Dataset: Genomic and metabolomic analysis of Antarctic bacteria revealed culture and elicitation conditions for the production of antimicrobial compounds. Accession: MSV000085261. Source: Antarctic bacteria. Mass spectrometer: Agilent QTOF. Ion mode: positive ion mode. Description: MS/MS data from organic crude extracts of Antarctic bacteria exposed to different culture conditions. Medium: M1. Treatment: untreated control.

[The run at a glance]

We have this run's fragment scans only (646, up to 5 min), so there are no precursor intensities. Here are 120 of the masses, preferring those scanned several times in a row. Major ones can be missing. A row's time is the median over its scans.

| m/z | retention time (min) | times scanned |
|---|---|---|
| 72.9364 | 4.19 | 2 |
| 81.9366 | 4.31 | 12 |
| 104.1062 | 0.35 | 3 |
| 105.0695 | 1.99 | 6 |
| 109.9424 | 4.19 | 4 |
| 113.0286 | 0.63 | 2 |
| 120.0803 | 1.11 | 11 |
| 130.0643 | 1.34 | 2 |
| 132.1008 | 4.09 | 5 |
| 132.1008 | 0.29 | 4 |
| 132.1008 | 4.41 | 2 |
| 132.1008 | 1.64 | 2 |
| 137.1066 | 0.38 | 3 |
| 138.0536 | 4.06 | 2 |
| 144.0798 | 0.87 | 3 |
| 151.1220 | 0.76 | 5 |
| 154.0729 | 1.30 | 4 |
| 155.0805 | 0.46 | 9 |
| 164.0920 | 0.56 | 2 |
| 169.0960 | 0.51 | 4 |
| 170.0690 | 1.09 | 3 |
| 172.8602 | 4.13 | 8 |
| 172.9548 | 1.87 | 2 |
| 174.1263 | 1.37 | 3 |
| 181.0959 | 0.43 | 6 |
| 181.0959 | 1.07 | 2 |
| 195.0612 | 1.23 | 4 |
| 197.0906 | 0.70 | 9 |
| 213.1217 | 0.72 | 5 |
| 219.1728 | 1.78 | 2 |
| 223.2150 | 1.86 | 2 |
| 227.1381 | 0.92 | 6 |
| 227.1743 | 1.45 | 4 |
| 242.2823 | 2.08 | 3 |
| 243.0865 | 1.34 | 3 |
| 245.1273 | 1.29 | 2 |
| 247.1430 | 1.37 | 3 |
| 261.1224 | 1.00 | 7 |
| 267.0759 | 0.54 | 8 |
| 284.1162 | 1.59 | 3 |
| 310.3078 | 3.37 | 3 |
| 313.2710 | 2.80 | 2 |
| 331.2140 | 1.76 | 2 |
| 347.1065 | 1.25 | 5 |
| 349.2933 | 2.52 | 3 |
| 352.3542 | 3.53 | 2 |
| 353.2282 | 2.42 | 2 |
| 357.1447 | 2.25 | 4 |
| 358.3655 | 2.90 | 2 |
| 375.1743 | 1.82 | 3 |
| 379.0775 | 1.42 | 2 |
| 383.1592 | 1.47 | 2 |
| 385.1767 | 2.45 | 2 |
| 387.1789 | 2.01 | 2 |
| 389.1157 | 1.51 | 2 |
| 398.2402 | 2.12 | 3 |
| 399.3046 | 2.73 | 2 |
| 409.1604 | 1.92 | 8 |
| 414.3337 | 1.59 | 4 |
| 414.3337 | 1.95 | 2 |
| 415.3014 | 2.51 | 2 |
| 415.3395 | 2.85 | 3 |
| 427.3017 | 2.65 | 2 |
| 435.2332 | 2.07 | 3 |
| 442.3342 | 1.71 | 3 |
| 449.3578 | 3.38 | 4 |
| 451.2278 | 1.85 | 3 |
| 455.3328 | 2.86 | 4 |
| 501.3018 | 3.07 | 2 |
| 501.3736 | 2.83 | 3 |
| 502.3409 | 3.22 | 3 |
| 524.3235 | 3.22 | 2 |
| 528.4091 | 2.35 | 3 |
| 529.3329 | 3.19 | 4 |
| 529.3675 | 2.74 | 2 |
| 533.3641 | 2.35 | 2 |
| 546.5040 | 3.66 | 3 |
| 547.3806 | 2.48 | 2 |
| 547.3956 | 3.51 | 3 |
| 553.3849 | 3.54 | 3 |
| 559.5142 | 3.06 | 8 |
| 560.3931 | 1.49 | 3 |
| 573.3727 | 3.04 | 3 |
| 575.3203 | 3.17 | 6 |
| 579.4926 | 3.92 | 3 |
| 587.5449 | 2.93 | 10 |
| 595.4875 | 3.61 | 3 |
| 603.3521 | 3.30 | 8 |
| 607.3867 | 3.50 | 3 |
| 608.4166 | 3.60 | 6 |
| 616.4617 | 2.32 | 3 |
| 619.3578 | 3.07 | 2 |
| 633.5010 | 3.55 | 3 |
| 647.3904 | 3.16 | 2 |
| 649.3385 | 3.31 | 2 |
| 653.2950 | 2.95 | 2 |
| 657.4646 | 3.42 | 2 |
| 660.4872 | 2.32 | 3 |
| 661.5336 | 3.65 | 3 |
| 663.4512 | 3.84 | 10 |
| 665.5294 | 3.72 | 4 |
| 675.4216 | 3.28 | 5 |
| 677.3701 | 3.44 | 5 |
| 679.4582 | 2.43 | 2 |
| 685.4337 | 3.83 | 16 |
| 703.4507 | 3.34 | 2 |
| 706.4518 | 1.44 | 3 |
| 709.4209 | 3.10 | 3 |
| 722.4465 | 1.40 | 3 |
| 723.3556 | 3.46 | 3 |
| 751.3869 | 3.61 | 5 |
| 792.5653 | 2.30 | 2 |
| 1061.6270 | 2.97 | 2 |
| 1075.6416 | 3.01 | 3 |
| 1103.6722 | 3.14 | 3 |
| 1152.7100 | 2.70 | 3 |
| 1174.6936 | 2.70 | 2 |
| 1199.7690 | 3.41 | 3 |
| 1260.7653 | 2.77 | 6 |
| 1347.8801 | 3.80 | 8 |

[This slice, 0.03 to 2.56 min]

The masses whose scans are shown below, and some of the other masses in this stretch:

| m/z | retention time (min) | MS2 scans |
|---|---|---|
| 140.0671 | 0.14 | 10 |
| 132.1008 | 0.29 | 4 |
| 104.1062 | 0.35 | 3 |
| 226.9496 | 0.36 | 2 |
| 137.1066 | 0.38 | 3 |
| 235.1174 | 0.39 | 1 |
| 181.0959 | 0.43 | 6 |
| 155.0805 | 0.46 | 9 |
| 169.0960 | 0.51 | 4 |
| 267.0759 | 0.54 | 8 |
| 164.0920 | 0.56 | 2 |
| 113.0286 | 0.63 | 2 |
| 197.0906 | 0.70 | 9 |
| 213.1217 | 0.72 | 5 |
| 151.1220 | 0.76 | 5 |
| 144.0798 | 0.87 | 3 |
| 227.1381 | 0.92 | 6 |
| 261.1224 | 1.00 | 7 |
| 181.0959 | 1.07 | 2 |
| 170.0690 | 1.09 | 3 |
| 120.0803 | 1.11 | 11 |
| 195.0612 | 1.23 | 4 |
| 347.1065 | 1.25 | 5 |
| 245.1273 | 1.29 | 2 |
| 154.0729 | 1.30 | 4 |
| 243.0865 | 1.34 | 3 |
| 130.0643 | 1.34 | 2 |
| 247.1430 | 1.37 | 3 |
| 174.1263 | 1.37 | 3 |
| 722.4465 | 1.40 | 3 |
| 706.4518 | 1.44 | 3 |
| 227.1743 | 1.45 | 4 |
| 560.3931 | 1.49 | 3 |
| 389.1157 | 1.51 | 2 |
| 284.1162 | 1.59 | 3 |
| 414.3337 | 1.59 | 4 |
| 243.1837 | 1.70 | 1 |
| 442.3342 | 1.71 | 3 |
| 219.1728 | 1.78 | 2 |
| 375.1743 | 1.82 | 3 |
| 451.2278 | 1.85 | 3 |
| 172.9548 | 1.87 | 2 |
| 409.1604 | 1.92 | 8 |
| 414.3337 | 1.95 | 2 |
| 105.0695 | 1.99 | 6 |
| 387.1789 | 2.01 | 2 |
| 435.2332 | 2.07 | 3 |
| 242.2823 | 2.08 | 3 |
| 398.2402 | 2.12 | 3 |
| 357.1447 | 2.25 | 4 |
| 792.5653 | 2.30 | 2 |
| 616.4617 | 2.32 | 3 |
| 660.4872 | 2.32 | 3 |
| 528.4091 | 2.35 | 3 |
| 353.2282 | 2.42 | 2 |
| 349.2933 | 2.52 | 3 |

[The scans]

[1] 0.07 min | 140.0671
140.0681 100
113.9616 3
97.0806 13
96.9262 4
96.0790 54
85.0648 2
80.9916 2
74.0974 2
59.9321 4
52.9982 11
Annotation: Ion C5H11NNaO2+, likely [M+Na]+ of C5H11NO2; structure open. A better scan would help confirm this.
Peaks: 140.0681 C5H11NNaO2+ (precursor); 96.0790 C4H11NNa+ loss of CO2; 52.9982 CH2NaO+ loss of C4H9NO

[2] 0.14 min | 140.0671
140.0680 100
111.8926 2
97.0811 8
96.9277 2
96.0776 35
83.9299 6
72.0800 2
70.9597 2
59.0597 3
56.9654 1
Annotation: Ion C5H11NNaO2+, likely [M+Na]+ of C5H11NO2; structure open. A better scan would help confirm this.
Peaks: 140.0680 C5H11NNaO2+ (precursor); 96.0776 C4H11NNa+ loss of CO2; 72.0800 C4H10N+ loss of CHNaO2

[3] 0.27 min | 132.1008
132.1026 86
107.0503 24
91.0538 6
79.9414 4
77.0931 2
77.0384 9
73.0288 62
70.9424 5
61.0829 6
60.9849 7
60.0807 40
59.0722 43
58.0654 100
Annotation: Ion C6H14NO2+, likely [M+H]+ of C6H13NO2; structure open.
Candidates for C6H13NO2 [M+H]+, with the chance of each: Beta-alanine betaine, C[N+](C)(C)CCC(=O)[O-]: 0.55; something else: 0.45
Peaks: 132.1026 C6H14NO2+ (precursor); 73.0288 C3H5O2+ loss of C3H9N; 60.0807 C3H10N+ loss of C3H4O2; 58.0654 C3H8N+ loss of C3H6O2

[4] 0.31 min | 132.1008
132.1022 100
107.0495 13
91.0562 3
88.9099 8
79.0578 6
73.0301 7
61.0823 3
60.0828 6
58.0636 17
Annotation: The ion is C6H14NO2+. A better scan would help confirm this.

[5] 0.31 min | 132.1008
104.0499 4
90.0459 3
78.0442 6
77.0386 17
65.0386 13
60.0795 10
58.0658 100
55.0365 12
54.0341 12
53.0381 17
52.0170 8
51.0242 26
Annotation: The ion is C6H14NO2+. A better scan would help confirm this.
Candidates, with the chance of each: (3-hydroxy-2-oxopropyl)-trimethylazanium, C[N+](C)(C)CC(=O)CO as [M]+: 0.04; Alanine betaine, CC(C(=O)[O-])[N+](C)(C)C as [M]+: 0.04; (2-methoxy-2-oxoethyl)-trimethylazanium, COC(=O)C[N+](C)(C)C as [M]+: 0.03; something else: 0.89
Peaks: 65.0386 C5H5+; 60.0795 C3H10N+ loss of C3H4O2; 58.0658 C3H8N+ loss of C3H6O2; 54.0341 C3H4N+; 53.0381 C4H5+; 52.0170 C3H2N+; 51.0242 C4H3+

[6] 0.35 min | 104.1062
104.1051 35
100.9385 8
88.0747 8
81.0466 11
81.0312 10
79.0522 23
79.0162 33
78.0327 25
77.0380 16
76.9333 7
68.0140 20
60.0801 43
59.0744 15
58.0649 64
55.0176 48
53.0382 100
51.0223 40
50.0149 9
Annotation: Tentative composition C5H14NO+.

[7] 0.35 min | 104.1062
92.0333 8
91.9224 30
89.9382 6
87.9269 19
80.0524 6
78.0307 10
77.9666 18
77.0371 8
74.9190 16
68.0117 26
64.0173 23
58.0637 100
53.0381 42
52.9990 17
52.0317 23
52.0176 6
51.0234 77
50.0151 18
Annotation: Tentative composition C5H14NO+. A better scan would help confirm this.

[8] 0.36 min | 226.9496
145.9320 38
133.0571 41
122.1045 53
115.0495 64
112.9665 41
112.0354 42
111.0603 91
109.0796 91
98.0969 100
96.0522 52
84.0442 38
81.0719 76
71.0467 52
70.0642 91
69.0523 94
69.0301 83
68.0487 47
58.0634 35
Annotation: Likely salt cluster ion. A better scan would help confirm this.

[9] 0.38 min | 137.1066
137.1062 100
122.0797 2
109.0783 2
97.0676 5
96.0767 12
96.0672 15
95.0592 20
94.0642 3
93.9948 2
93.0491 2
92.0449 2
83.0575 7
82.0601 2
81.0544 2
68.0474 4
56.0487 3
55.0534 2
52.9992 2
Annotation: The ion is C8H13N2+.
Peaks: 137.1062 C8H13N2+ (precursor); 95.0592 C5H7N2+ loss of C3H6; 94.0642 C6H8N+ loss of C2H5N; 56.0487 C3H6N+ loss of C5H7N; 55.0534 C4H7+ loss of C4H6N2

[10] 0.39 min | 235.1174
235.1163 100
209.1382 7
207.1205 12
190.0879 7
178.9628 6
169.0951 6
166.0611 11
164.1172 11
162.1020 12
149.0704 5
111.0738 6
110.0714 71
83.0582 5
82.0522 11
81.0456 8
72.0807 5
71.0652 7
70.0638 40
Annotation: The ion is C11H15N4O2+.
Peaks: 235.1163 C11H15N4O2+ (precursor); 169.0951 C8H13N2O2+ loss of C3H2N2; 166.0611 C7H8N3O2+ loss of C4H7N; 164.1172 C9H14N3+ loss of C2HNO2; 162.1020 C9H12N3+ loss of C2H3NO2; 149.0704 C8H9N2O+ loss of C3H6N2O; 110.0714 C5H8N3+; 81.0456 C4H5N2+; 72.0807 C4H10N+; 70.0638 C4H8N+

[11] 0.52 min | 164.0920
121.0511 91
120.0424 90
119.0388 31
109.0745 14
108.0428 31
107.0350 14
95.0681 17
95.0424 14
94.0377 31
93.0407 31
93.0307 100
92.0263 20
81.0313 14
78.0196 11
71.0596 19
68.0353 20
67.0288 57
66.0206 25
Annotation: Level 3: C7H9N5 | [M+H]+ | 6-dimethylaminopurine or isomer | CN(C)c1ncnc2[nH]cnc12.
Peaks: 121.0511 C5H5N4+ loss of C2H5N; 107.0350 C4H3N4+ loss of C3H7N; 71.0596 C3H7N2+ loss of C4H3N3; 67.0288 C3H3N2+ loss of C4H7N3

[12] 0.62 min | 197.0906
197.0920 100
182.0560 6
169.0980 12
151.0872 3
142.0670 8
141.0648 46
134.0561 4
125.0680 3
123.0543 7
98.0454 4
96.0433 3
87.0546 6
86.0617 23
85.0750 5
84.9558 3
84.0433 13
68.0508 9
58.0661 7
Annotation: The ion is C9H13N2O3+.
Candidates, with the chance of each: CC=C1NC(=O)C2CC(O)CN2C1=O as [M+H]+ (in silico): 0.11; O=C1NC(CCO)C(=O)N2CC(O)CC12 as [M+H-H2O]+: 0.05; something else: 0.84
Peaks: 197.0920 C9H13N2O3+ (precursor); 169.0980 C8H13N2O2+ loss of CO; 151.0872 C8H11N2O+ loss of CH2O2; 141.0648 C6H9N2O2+ loss of C3H4O; 123.0543 C6H7N2O+ loss of C3H6O2; 96.0433 C5H6NO+; 87.0546 C3H7N2O+; 85.0750 C4H9N2+; 84.0433 C4H6NO+; 68.0508 C4H6N+; 58.0661 C3H8N+

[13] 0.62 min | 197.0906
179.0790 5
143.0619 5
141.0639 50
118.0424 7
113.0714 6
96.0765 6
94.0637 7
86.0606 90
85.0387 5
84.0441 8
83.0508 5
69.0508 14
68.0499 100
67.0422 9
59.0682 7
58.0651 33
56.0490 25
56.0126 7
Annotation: Ion C9H13N2O3+, likely [M+H]+ of C9H12N2O3; structure open.
Candidates for C9H12N2O3 [M+H]+, with the chance of each: C=CCN1C(=O)N2CCCC2(O)C1=O: 0.04; C=CCN1C(=O)C2CC(O)CN2C1=O (in silico): 0.03; C=CC1NC(=O)C2CC(O)CN2C1=O (in silico): 0.03; O=C1C2CC(O)CN2C(=O)N1C1CC1 (in silico): 0.03; something else: 0.87
Peaks: 141.0639 C6H9N2O2+ loss of C3H4O; 113.0714 C5H9N2O+ loss of C4H4O2; 94.0637 C6H8N+; 86.0606 C4H8NO+; 85.0387 C3H5N2O+; 84.0441 C4H6NO+; 68.0499 C4H6N+; 58.0651 C3H8N+; 56.0490 C3H6N+; 56.0126 C2H2NO+

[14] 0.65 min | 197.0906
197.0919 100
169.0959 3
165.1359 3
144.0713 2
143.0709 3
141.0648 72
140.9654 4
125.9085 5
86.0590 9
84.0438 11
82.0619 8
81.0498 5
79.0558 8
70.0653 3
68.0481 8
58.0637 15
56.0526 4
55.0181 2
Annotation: The ion is C9H13N2O3+.
Candidates, with the chance of each: CC=C1NC(=O)C2CC(O)CN2C1=O as [M+H]+ (in silico): 0.11; O=C1NC(CCO)C(=O)N2CC(O)CC12 as [M+H-H2O]+: 0.05; something else: 0.84
Peaks: 197.0919 C9H13N2O3+ (precursor); 141.0648 C6H9N2O2+ loss of C3H4O; 86.0590 C4H8NO+; 84.0438 C4H6NO+; 70.0653 C4H8N+; 68.0481 C4H6N+; 58.0637 C3H8N+

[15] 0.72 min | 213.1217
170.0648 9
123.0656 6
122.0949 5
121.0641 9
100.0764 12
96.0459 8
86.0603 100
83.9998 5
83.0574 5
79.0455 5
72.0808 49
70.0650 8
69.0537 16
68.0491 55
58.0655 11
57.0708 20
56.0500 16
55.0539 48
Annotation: Ion C10H17N2O3+, likely [M+H]+ of C10H16N2O3; structure open. Class: Carboxylic acids and derivatives.
Candidates for C10H16N2O3 [M+H]+, with the chance of each: CC(C)C1NC(=O)C2CC(O)CN2C1=O: 0.49; CC(C)C1NC(=O)C2C(O)CCN2C1=O: 0.10; something else: 0.41
Peaks: 122.0949 C8H12N+ loss of C2H5NO3; 121.0641 C8H9O+ loss of C2H8N2O2; 100.0764 C5H10NO+; 86.0603 C4H8NO+; 72.0808 C4H10N+; 70.0650 C4H8N+; 68.0491 C4H6N+; 58.0655 C3H8N+; 57.0708 C4H9+; 56.0500 C3H6N+; 55.0539 C4H7+

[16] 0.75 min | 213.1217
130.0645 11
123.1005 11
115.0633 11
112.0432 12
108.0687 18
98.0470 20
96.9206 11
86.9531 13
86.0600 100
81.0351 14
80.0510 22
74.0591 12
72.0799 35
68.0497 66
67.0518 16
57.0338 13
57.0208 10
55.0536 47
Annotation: Ion C10H17N2O3+, likely [M+H]+ of C10H16N2O3; structure open. Class: Carboxylic acids and derivatives.
Candidates for C10H16N2O3 [M+H]+, with the chance of each: CC(C)C1NC(=O)C2CC(O)CN2C1=O: 0.49; CC(C)C1NC(=O)C2C(O)CCN2C1=O: 0.10; something else: 0.41
Peaks: 130.0645 C9H8N+; 86.0600 C4H8NO+; 74.0591 C3H8NO+; 72.0799 C4H10N+; 68.0497 C4H6N+; 57.0338 C3H5O+; 55.0536 C4H7+

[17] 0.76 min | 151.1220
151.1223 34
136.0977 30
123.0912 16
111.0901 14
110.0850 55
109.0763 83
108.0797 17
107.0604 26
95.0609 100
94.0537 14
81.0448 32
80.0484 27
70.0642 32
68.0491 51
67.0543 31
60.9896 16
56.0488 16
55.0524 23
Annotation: The ion is C9H15N2+.
Peaks: 151.1223 C9H15N2+ (precursor); 123.0912 C7H11N2+ loss of C2H4; 109.0763 C6H9N2+ loss of C3H6; 108.0797 C7H10N+ loss of C2H5N; 107.0604 C6H7N2+ loss of C3H8; 95.0609 C5H7N2+ loss of C4H8; 81.0448 C4H5N2+ loss of C5H10; 80.0484 C5H6N+ loss of C4H9N; 70.0642 C4H8N+ loss of C5H7N; 68.0491 C4H6N+ loss of C5H9N; 67.0543 C5H7+ loss of C4H8N2; 56.0488 C3H6N+ loss of C6H9N; 55.0524 C4H7+ loss of C5H8N2

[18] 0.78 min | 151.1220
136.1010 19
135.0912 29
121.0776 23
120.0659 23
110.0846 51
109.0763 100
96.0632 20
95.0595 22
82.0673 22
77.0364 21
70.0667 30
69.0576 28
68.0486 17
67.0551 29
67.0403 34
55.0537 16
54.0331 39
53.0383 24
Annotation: Ion C9H15N2+, likely [M+H]+ of C9H14N2; structure open.
Candidates for C9H14N2 [M+H]+, with the chance of each: 2,5-diethyl-3-methylpyrazine, CCc1cnc(CC)c(C)n1: 0.25; 2,5-Dimethyl-3-propylpyrazine, CCCc1nc(C)cnc1C: 0.18; Diethylmethyl pyrazine, CCc1ncc(C)nc1CC: 0.15; 2-Butyl-3-methylpyrazine, CCCCc1nccnc1C: 0.03; something else: 0.39
Peaks: 135.0912 C8H11N2+ loss of CH4; 109.0763 C6H9N2+ loss of C3H6; 95.0595 C5H7N2+ loss of C4H8; 68.0486 C4H6N+ loss of C5H9N; 67.0551 C5H7+ loss of C4H8N2; 55.0537 C4H7+ loss of C5H8N2; 54.0331 C3H4N+ loss of C6H11N; 53.0383 C4H5+ loss of C5H10N2

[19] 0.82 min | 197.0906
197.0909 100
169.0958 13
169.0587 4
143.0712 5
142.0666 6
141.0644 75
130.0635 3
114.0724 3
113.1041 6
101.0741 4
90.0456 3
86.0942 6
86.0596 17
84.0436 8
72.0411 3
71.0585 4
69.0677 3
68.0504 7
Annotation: The ion is C9H13N2O3+.
Candidates, with the chance of each: CC=C1NC(=O)C2CC(O)CN2C1=O as [M+H]+ (in silico): 0.11; O=C1NC(CCO)C(=O)N2CC(O)CC12 as [M+H-H2O]+: 0.05; something else: 0.84
Peaks: 197.0909 C9H13N2O3+ (precursor); 169.0958 C8H13N2O2+ loss of CO; 169.0587 C7H9N2O3+ loss of C2H4; 141.0644 C6H9N2O2+ loss of C3H4O; 86.0596 C4H8NO+; 84.0436 C4H6NO+; 68.0504 C4H6N+

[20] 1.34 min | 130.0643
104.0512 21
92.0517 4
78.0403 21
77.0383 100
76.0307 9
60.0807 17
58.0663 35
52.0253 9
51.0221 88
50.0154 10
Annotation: The ion is C9H8N+.
Peaks: 77.0383 C6H5+ loss of C3H3N; 51.0221 C4H3+ loss of C5H5N

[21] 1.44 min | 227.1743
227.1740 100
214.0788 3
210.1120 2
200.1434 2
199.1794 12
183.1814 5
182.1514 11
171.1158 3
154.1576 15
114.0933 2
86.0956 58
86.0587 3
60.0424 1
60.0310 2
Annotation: Ion C12H23N2O2+, likely [M+H]+ of C12H22N2O2; structure open. Class: Carboxylic acids and derivatives.
Candidates for C12H22N2O2 [M+H]+, with the chance of each: Cyclo(L-leucyl-leucyl), CC(C)CC1NC(=O)C(CC(C)C)NC1=O: 0.51; Cyclo-(Leu-Ile), CCC(C)C1N=C(O)C(CC(C)C)N=C1O: 0.04; something else: 0.45
Peaks: 227.1740 C12H23N2O2+ (precursor); 199.1794 C11H23N2O+ loss of CO; 154.1576 C10H20N+ loss of C2H3NO2; 86.0956 C5H12N+; 86.0587 C4H8NO+

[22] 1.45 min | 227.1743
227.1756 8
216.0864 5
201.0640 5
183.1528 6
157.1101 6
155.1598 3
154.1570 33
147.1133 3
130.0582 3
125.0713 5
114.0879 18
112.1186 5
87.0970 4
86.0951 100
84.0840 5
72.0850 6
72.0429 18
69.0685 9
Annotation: Ion C12H23N2O2+, likely [M+H]+ of C12H22N2O2; structure open. Class: Carboxylic acids and derivatives.
Candidates for C12H22N2O2 [M+H]+, with the chance of each: Cyclo(L-leucyl-leucyl), CC(C)CC1NC(=O)C(CC(C)C)NC1=O: 0.51; Cyclo-(Leu-Ile), CCC(C)C1N=C(O)C(CC(C)C)N=C1O: 0.04; something else: 0.45
Peaks: 227.1756 C12H23N2O2+ (precursor); 154.1570 C10H20N+ loss of C2H3NO2; 125.0713 C6H9N2O+; 86.0951 C5H12N+; 72.0429 C3H6NO+; 69.0685 C5H9+

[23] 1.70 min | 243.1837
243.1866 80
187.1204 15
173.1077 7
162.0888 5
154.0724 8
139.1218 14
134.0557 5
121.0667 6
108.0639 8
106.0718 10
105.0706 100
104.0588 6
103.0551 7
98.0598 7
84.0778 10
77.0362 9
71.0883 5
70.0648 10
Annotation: Neutral losses: C4H8 to 187.1204. Small ions: 70.0648 C4H8N+. Formula candidates: C16H23N2+ 0.28.

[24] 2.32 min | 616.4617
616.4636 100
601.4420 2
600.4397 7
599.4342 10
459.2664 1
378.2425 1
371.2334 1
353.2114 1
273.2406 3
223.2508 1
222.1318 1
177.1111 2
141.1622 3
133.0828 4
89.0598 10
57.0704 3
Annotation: Ion C30H66NO11+, likely [M+NH4]+ of C30H62O11; structure open. Class: Organooxygen compounds.
Candidates for C30H62O11 [M+NH4]+, with the chance of each: CCCCCCCCCCOCCOCCOCCOCCOCCOCCOCCOCCOCCOCCO: 0.46; something else: 0.54
Peaks: 616.4636 C30H66NO11+ (precursor); 599.4342 C30H63O11+ loss of NH3; 273.2406 C16H33O3+; 222.1318 C9H20NO5+; 177.1111 C8H17O4+; 141.1622 C10H21+; 89.0598 C4H9O2+; 57.0704 C4H9+

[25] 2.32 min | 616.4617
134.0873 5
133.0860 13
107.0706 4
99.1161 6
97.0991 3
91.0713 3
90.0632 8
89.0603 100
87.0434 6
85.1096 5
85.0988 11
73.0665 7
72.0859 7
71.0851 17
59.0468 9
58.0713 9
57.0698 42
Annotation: Ion C30H66NO11+, likely [M+NH4]+ of C30H62O11; structure open. Class: Organooxygen compounds.
Candidates for C30H62O11 [M+NH4]+, with the chance of each: CCCCCCCCCCOCCOCCOCCOCCOCCOCCOCCOCCOCCOCCO: 0.46; something else: 0.54
Peaks: 133.0860 C6H13O3+; 107.0706 C4H11O3+; 99.1161 C7H15+; 89.0603 C4H9O2+; 87.0434 C4H7O2+; 71.0851 C5H11+; 57.0698 C4H9+

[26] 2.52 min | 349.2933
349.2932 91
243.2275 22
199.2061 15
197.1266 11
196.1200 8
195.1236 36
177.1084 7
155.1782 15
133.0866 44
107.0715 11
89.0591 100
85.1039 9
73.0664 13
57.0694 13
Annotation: Ion C19H41O5+, likely [M+H]+ of C19H40O5; structure open. Class: Organooxygen compounds.
Peaks: 349.2932 C19H41O5+ (precursor); 199.2061 C13H27O+; 195.1236 C8H19O5+; 155.1782 C11H23+; 107.0715 C4H11O3+; 57.0694 C4H9+

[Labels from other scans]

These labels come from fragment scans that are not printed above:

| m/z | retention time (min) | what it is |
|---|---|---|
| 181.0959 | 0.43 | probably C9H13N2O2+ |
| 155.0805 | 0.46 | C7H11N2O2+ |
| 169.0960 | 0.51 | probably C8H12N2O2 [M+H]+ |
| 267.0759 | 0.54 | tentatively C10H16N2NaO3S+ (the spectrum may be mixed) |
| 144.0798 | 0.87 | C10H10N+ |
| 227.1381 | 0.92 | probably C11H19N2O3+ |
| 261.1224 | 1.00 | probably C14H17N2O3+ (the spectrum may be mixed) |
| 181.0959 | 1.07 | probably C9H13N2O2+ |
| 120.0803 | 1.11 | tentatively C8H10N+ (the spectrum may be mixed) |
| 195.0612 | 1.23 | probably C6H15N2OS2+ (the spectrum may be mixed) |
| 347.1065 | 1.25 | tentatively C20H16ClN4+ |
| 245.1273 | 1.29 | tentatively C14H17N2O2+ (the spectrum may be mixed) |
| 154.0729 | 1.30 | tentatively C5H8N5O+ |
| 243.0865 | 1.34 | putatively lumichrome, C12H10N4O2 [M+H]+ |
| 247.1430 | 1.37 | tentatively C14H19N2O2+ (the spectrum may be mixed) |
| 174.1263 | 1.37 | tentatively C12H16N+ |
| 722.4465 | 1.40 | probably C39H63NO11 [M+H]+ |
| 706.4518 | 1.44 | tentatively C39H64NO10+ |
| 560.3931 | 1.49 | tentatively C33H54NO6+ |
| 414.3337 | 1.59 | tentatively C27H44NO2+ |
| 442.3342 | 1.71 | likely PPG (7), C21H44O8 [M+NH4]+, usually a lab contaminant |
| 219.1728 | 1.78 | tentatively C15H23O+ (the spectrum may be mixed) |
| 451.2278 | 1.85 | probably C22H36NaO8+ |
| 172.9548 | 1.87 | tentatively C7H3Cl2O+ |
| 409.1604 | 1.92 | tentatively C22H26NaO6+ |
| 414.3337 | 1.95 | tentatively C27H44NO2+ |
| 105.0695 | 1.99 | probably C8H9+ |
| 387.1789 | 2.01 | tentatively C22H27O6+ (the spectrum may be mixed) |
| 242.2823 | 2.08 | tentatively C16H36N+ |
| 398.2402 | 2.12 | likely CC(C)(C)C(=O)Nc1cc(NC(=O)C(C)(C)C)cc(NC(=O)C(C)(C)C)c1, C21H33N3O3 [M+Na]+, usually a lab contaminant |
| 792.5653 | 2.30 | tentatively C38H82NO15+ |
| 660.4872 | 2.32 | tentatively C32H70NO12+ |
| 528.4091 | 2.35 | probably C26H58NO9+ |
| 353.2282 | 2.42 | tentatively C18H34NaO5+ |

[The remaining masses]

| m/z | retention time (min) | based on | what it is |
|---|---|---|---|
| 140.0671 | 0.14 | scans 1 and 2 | probably C5H11NO2 [M+Na]+ |
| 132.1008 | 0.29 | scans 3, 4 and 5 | probably C6H13NO2 [M+H]+ |
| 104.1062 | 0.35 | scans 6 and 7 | tentatively C5H14NO+ |
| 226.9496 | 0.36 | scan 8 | probably a salt cluster ion |
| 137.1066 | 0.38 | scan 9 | C8H13N2+ |
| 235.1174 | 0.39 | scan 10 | C11H15N4O2+ |
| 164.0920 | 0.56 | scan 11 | tentatively 6-dimethylaminopurine or an isomer, C7H9N5 [M+H]+ |
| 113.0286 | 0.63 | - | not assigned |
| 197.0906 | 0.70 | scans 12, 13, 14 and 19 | probably C9H12N2O3 [M+H]+ |
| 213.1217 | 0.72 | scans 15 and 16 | probably C10H16N2O3 [M+H]+ |
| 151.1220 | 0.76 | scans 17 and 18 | probably C9H14N2 [M+H]+ |
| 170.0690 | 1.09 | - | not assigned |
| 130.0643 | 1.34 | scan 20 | C9H8N+ |
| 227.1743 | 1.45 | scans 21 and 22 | probably C12H22N2O2 [M+H]+ |
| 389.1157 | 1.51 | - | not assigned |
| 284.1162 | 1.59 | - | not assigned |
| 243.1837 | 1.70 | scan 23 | not assigned |
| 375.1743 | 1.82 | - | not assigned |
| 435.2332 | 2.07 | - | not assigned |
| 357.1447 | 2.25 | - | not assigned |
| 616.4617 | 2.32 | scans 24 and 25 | probably C30H62O11 [M+NH4]+ |
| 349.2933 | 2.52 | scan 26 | probably C19H40O5 [M+H]+ |